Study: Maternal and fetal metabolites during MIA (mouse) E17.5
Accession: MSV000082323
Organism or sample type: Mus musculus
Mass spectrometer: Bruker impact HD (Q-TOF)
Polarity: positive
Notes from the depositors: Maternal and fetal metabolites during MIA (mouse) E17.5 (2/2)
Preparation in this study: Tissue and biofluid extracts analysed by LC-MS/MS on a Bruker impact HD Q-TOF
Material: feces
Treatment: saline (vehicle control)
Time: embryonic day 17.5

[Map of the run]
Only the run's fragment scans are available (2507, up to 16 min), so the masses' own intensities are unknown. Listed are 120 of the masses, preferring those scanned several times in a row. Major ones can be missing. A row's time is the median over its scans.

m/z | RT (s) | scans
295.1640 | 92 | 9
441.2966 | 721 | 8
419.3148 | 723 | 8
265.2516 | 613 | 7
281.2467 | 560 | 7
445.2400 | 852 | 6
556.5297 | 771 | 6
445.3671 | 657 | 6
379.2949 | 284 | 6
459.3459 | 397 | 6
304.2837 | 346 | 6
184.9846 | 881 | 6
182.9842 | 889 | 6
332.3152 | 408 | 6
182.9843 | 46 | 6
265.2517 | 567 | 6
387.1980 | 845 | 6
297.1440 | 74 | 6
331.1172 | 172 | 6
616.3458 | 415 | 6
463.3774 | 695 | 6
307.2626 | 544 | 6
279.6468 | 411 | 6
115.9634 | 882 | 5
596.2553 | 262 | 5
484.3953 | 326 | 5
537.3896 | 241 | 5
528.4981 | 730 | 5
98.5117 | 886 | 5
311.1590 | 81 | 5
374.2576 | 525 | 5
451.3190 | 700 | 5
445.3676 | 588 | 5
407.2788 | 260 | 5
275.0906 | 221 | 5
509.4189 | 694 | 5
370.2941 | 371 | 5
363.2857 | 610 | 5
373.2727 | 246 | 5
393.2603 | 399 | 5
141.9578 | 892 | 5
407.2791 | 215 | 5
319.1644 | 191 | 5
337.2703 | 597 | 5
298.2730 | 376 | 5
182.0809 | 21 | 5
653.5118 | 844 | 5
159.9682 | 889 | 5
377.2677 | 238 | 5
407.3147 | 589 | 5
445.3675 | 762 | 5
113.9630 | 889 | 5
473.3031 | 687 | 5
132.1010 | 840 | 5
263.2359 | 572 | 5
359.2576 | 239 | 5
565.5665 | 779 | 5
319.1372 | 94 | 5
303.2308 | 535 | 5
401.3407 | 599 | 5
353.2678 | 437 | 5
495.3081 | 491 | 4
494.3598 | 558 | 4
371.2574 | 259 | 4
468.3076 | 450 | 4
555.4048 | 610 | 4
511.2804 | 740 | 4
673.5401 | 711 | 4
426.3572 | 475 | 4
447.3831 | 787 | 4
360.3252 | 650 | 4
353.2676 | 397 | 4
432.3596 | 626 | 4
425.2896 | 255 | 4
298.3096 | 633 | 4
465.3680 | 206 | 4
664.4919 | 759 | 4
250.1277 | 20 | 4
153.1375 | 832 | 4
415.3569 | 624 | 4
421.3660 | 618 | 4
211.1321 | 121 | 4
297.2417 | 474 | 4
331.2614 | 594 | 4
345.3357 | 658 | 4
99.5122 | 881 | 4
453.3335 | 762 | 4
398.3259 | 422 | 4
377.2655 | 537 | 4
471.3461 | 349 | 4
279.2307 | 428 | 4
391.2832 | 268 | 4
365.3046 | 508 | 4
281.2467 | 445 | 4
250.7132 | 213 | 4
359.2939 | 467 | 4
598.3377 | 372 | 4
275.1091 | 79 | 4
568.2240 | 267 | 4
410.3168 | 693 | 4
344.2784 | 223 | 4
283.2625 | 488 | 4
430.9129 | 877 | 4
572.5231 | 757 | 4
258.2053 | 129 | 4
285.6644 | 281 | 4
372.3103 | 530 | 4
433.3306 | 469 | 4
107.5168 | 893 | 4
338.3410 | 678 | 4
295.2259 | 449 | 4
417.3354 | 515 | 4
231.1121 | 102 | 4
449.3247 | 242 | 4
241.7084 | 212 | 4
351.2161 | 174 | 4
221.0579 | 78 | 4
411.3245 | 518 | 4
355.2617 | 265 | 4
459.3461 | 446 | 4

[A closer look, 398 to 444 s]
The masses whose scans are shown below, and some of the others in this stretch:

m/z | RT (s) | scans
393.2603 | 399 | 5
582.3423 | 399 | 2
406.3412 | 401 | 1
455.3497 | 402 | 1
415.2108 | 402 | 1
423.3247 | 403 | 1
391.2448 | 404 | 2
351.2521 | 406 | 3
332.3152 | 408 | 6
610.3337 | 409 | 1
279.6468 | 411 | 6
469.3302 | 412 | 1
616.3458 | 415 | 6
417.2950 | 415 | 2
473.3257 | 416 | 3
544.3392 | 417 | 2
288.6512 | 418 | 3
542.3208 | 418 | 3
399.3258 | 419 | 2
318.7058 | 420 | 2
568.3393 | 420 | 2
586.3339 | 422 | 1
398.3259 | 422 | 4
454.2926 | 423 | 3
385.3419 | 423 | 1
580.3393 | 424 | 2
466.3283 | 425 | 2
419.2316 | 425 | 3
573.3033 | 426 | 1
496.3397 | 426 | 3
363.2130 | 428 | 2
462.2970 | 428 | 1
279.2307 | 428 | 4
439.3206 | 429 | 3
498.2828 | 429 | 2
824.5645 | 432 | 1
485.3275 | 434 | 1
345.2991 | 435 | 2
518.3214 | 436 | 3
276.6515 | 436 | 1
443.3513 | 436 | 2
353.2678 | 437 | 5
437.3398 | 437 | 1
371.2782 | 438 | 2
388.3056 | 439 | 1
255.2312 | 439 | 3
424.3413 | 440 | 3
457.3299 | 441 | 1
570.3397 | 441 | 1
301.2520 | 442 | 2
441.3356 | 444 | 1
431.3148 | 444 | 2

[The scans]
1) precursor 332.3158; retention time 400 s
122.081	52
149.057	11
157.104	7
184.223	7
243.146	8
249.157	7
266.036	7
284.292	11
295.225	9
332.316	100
Best ion formula, uncertain: C19H42NO3+.

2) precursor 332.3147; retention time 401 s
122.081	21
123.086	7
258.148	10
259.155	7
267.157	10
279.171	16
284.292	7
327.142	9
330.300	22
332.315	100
Best ion formula, uncertain: C19H42NO3+.

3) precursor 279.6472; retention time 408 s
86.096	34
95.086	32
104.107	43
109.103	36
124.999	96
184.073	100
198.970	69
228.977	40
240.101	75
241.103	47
Formula: undetermined. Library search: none.

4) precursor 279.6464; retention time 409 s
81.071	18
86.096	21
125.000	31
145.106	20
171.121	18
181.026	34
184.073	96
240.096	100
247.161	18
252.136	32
Formula: undetermined. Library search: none.

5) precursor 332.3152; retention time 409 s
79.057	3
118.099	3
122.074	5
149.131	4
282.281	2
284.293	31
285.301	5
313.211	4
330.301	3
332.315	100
Composition C19H42NO3+; not identified further. Estimated probability 0.93.
Fragment ions: 149.131 C11H17+; 284.293 C18H38NO+; 332.315 C19H42NO3+ precursor

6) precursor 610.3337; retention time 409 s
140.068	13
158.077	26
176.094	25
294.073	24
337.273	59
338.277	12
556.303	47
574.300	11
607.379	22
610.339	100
Neutral losses: 3 H2O to 556.303. Formula: undetermined. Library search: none.

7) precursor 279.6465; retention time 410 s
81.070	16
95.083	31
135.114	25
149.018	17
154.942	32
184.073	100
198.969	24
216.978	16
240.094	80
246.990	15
Formula: undetermined. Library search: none.

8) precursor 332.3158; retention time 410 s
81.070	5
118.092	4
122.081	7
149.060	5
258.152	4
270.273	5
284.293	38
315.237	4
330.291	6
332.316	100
Best ion formula, uncertain: C19H42NO3+. Estimated probability 0.74.
Fragment ions: 81.070 C6H9+; 122.081 C4H12NO3+; 284.293 C18H38NO+; 332.316 C19H42NO3+ precursor

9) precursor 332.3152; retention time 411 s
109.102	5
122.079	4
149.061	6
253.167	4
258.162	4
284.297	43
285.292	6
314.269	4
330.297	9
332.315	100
Best ion formula, uncertain: C19H42NO3+. A better scan would help confirm this.

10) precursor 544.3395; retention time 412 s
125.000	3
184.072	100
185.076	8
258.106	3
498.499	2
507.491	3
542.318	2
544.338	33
Likely formula C28H50NO7P ([M+H]+, ion C28H51NO7P+). Estimated probability 0.97. Likely class: Glycerophospholipids.
Fragment ions: 184.072 C5H15NO4P+; 544.338 C28H51NO7P+ precursor

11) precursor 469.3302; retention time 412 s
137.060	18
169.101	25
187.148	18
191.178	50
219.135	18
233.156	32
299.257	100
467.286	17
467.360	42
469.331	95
Best ion formula, uncertain: C30H45O4+.

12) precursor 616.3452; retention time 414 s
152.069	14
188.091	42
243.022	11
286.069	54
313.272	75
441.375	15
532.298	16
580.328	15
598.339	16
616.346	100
Best ion formula, uncertain: C27H55NO12P+. Estimated probability 0.58.
Fragment ions: 188.091 C8H14NO4+; 313.272 C19H37O3+; 616.346 C27H55NO12P+ precursor
Candidates for C27H54NO12P [M+H]+, with the chance of each: CCCCCCCCCCCCCCCC(=O)OCC(O)COP(=O)(O)OCCNCC1(O)OCC(O)C(O)C1O: 0.09; CCCCCCCCCCCCCCCC(=O)OC(CO)COP(=O)(O)OCCNCC1(O)OCC(O)C(O)C1O: 0.04; none of these: 0.87

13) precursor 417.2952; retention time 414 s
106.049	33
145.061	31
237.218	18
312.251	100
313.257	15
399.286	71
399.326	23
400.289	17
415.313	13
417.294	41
Best ion formula, uncertain: C21H41N2O6+. A better scan would help confirm this. Estimated probability 0.80.
Fragment ions: 106.049 C3H8NO3+; 145.061 C5H9N2O3+; 312.251 C18H34NO3+; 399.286 C21H39N2O5+; 417.294 C21H41N2O6+ precursor

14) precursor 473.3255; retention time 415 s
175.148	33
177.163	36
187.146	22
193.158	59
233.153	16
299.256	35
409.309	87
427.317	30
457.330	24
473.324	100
Composition C29H45O5+; not identified further. Estimated probability 0.99.
Fragment ions: 175.148 C13H19+; 177.163 C13H21+; 193.158 C13H21O+; 233.153 C15H21O2+; 299.256 C18H35O3+; 409.309 C28H41O2+; 427.317 C28H43O3+; 473.324 C29H45O5+ precursor

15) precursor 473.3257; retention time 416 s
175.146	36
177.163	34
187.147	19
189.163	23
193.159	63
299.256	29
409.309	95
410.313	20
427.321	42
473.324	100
Likely formula C29H44O5 ([M+H]+, ion C29H45O5+). Estimated probability 0.96.
Fragment ions: 177.163 C13H21+; 187.147 C14H19+; 189.163 C14H21+; 193.159 C13H21O+; 299.256 C18H35O3+; 409.309 C28H41O2+; 473.324 C29H45O5+ precursor

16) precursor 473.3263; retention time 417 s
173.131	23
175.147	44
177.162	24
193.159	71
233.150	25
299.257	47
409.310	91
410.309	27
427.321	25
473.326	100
Likely formula C29H44O5 ([M+H]+, ion C29H45O5+). Estimated probability 0.95.
Fragment ions: 173.131 C13H17+; 175.147 C13H19+; 177.162 C13H21+; 193.159 C13H21O+; 299.257 C18H35O3+; 409.310 C28H41O2+; 427.321 C28H43O3+; 473.326 C29H45O5+ precursor

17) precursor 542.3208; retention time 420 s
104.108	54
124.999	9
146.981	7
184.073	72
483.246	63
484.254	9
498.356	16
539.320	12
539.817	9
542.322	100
Composition C26H50NNaO7P+; not identified further. Estimated probability 0.97. Likely class: Glycerophospholipids.
Fragment ions: 146.981 C2H5NaO4P+; 483.246 C23H41NaO7P+; 542.322 C26H50NNaO7P+ precursor

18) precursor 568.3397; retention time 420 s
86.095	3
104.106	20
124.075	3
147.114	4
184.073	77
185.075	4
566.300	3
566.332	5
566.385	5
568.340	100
LPC 22:6, C30H50NO7P, [M+H]+; lysophosphatidylcholine by its class-specific fragments.
Fragment ions: 86.095 C5H12N+; 104.106 C5H14NO+; 124.075 C7H10NO+; 184.073 C5H15NO4P+; 568.340 C30H51NO7P+ precursor

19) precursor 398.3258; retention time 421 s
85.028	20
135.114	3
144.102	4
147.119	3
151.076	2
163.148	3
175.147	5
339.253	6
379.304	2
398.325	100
[M+H]+ of CAR 16:1, C23H43NO4 (rule-based lipid annotation).
Fragment ions: 85.028 C4H5O2+; 144.102 C7H14NO2+; 151.076 C9H11O2+; 163.148 C12H19+; 175.147 C13H19+; 339.253 C20H35O4+; 398.325 C23H44NO4+ precursor

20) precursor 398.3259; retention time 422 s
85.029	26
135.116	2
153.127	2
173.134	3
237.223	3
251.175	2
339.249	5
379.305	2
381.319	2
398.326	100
Lipid: CAR 16:1 (C23H43NO4, [M+H]+).
Fragment ions: 85.029 C4H5O2+; 135.116 C10H15+; 153.127 C10H17O+; 398.326 C23H44NO4+ precursor

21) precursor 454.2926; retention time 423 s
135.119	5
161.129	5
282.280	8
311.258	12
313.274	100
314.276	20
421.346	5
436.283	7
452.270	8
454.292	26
Fragments are those of a lysophosphatidylethanolamine. Mass fits LPE 16:0, C21H44NO7P, as [M+H]+.
Fragment ions: 311.258 C19H35O3+; 313.274 C19H37O3+; 454.292 C21H45NO7P+ precursor

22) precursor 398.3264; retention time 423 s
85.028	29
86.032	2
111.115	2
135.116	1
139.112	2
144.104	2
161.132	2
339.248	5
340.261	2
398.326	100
Composition C23H44NO4+; not identified further. Estimated probability 0.98. Likely class: Fatty Acyls.
Fragment ions: 85.028 C4H5O2+; 135.116 C10H15+; 139.112 C9H15O+; 161.132 C12H17+; 398.326 C23H44NO4+ precursor

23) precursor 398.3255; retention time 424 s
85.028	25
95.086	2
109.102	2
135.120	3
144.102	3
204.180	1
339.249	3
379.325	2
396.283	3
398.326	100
acylcarnitine; CAR 16:1; C23H43NO4; [M+H]+.
Fragment ions: 85.028 C4H5O2+; 95.086 C7H11+; 144.102 C7H14NO2+; 398.326 C23H44NO4+ precursor

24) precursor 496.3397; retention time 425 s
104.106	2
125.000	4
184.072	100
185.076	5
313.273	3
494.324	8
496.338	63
lysophosphatidylcholine; LPC 16:0; C24H50NO7P; [M+H]+.
Fragment ions: 125.000 C2H6O4P+; 184.072 C5H15NO4P+; 496.338 C24H51NO7P+ precursor

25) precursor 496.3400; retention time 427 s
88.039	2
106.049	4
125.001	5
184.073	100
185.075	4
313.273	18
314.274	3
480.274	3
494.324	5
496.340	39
Composition C24H51NO7P+; not identified further. Estimated probability 1.00. Likely class: Glycerophospholipids.
Fragment ions: 106.049 C3H8NO3+; 184.073 C5H15NO4P+; 313.273 C19H37O3+; 496.340 C24H51NO7P+ precursor

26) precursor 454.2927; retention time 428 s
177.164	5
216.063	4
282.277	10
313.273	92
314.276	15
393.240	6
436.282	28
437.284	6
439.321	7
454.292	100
[M+H]+ of LPE 16:0, C21H44NO7P (rule-based lipid annotation). The spectrum gives chain length, not branching or attachment site.
Fragment ions: 216.063 C5H15NO6P+; 282.277 C18H36NO+; 313.273 C19H37O3+; 393.240 C19H38O6P+; 436.282 C21H43NO6P+; 454.292 C21H45NO7P+ precursor

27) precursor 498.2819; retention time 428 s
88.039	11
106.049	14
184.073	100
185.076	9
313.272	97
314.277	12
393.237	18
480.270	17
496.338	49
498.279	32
[M+H]+ of LPS 16:0, C22H44NO9P. Estimated probability 0.91.
Fragment ions: 88.039 C3H6NO2+; 106.049 C3H8NO3+; 184.073 C5H15NO4P+; 313.272 C19H37O3+; 393.237 C19H38O6P+; 480.270 C22H43NO8P+; 498.279 C22H45NO9P+ precursor

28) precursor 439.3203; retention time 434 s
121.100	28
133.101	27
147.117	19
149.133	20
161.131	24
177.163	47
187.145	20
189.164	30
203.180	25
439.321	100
Composition C29H43O3+; not identified further. A better scan would help confirm this.

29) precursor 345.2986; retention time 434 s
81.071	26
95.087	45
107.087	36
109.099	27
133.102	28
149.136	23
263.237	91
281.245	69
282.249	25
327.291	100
Composition C20H41O4+; not identified further. A better scan would help confirm this.

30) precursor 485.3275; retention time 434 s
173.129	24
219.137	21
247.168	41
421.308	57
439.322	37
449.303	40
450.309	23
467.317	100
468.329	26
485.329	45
Neutral losses: H2O to 467.317, CH2O2 to 439.322. Formula: undetermined. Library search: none.

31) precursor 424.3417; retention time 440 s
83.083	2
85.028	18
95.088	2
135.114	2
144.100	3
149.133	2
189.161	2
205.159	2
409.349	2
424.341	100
[M+H]+ of CAR 18:2, C25H45NO4 (rule-based lipid annotation).
Fragment ions: 85.028 C4H5O2+; 205.159 C14H21O+; 424.341 C25H46NO4+ precursor

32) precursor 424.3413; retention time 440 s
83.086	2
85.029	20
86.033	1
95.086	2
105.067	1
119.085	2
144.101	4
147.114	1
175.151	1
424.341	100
Lipid: CAR 18:2 (C25H45NO4, [M+H]+).
Fragment ions: 83.086 C6H11+; 85.029 C4H5O2+; 95.086 C7H11+; 119.085 C9H11+; 144.101 C7H14NO2+; 424.341 C25H46NO4+ precursor

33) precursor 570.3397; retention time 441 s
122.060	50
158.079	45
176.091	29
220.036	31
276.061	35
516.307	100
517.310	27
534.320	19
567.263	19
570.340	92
Neutral losses: 3 H2O to 516.307. Fragments with one fitting formula: 122.060 C7H8NO+. Formula: undetermined. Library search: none.

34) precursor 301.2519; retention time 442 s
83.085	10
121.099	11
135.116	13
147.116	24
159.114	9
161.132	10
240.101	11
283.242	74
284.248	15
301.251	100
Composition C21H33O+; not identified further. Estimated probability 1.00.
Fragment ions: 83.085 C6H11+; 135.116 C10H15+; 147.116 C11H15+; 161.132 C12H17+; 283.242 C21H31+; 284.248 C21H32+•; 301.251 C21H33O+ precursor

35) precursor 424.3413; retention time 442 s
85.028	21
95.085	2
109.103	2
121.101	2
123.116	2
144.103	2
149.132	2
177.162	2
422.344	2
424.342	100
Composition C25H46NO4+; not identified further. Estimated probability 0.99. Likely class: Fatty Acyls.
Fragment ions: 85.028 C4H5O2+; 95.085 C7H11+; 121.101 C9H13+; 123.116 C9H15+; 149.132 C11H17+; 424.342 C25H46NO4+ precursor

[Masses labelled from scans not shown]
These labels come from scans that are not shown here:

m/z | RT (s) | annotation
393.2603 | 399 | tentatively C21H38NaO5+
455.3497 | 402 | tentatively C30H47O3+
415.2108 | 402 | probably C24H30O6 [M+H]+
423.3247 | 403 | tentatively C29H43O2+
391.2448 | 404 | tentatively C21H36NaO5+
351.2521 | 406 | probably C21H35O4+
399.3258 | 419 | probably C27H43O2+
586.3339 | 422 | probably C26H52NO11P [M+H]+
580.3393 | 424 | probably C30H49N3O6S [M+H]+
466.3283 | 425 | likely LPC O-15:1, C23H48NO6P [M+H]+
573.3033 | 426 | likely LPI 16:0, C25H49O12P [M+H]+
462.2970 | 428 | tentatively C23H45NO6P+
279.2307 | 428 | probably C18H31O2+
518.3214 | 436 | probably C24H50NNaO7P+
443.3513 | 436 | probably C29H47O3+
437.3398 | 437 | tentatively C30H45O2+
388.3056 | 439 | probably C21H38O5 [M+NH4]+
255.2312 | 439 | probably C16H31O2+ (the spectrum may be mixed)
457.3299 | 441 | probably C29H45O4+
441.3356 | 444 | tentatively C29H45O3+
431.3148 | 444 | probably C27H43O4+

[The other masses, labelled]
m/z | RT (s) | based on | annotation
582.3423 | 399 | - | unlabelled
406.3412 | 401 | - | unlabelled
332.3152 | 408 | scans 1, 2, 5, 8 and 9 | tentatively C19H42NO3+
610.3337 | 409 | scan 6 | unlabelled
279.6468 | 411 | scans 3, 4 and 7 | unlabelled
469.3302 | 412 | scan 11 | tentatively C30H45O4+
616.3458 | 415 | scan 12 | tentatively C27H55NO12P+
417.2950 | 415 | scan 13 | tentatively C21H41N2O6+
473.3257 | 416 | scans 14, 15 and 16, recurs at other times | probably C29H44O5 [M+H]+ (perhaps background, or a peak's tail)
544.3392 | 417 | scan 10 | probably C28H50NO7P [M+H]+
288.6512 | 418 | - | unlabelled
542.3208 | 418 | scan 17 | C26H50NNaO7P+
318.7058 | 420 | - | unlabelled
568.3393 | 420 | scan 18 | LPC 22:6, C30H50NO7P [M+H]+
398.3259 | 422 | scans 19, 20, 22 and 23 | CAR 16:1, C23H43NO4 [M+H]+
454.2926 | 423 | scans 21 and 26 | LPE 16:0, C21H44NO7P [M+H]+
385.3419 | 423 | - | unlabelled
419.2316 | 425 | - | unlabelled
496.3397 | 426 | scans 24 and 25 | LPC 16:0, C24H50NO7P [M+H]+
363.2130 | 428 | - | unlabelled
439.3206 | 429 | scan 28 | probably C29H43O3+
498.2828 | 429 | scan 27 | LPS 16:0, C22H44NO9P [M+H]+
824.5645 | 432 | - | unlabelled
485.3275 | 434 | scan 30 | unlabelled
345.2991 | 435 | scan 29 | probably C20H41O4+
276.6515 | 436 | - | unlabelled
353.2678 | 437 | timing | probably [M+H-H2O]+ of the molecule that gives 388.3056 (C21H38O5)
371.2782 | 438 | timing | probably [M+H]+ of the molecule that gives 388.3056 (C21H38O5)
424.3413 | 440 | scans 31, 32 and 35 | CAR 18:2, C25H45NO4 [M+H]+
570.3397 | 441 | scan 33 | unlabelled
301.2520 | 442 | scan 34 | C21H33O+

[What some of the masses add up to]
- At 439 s, 3 masses probably come from one molecule, C21H38O5: 388.3056 [M+NH4]+, 371.2782 [M+H]+ and 353.2678 [M+H-H2O]+.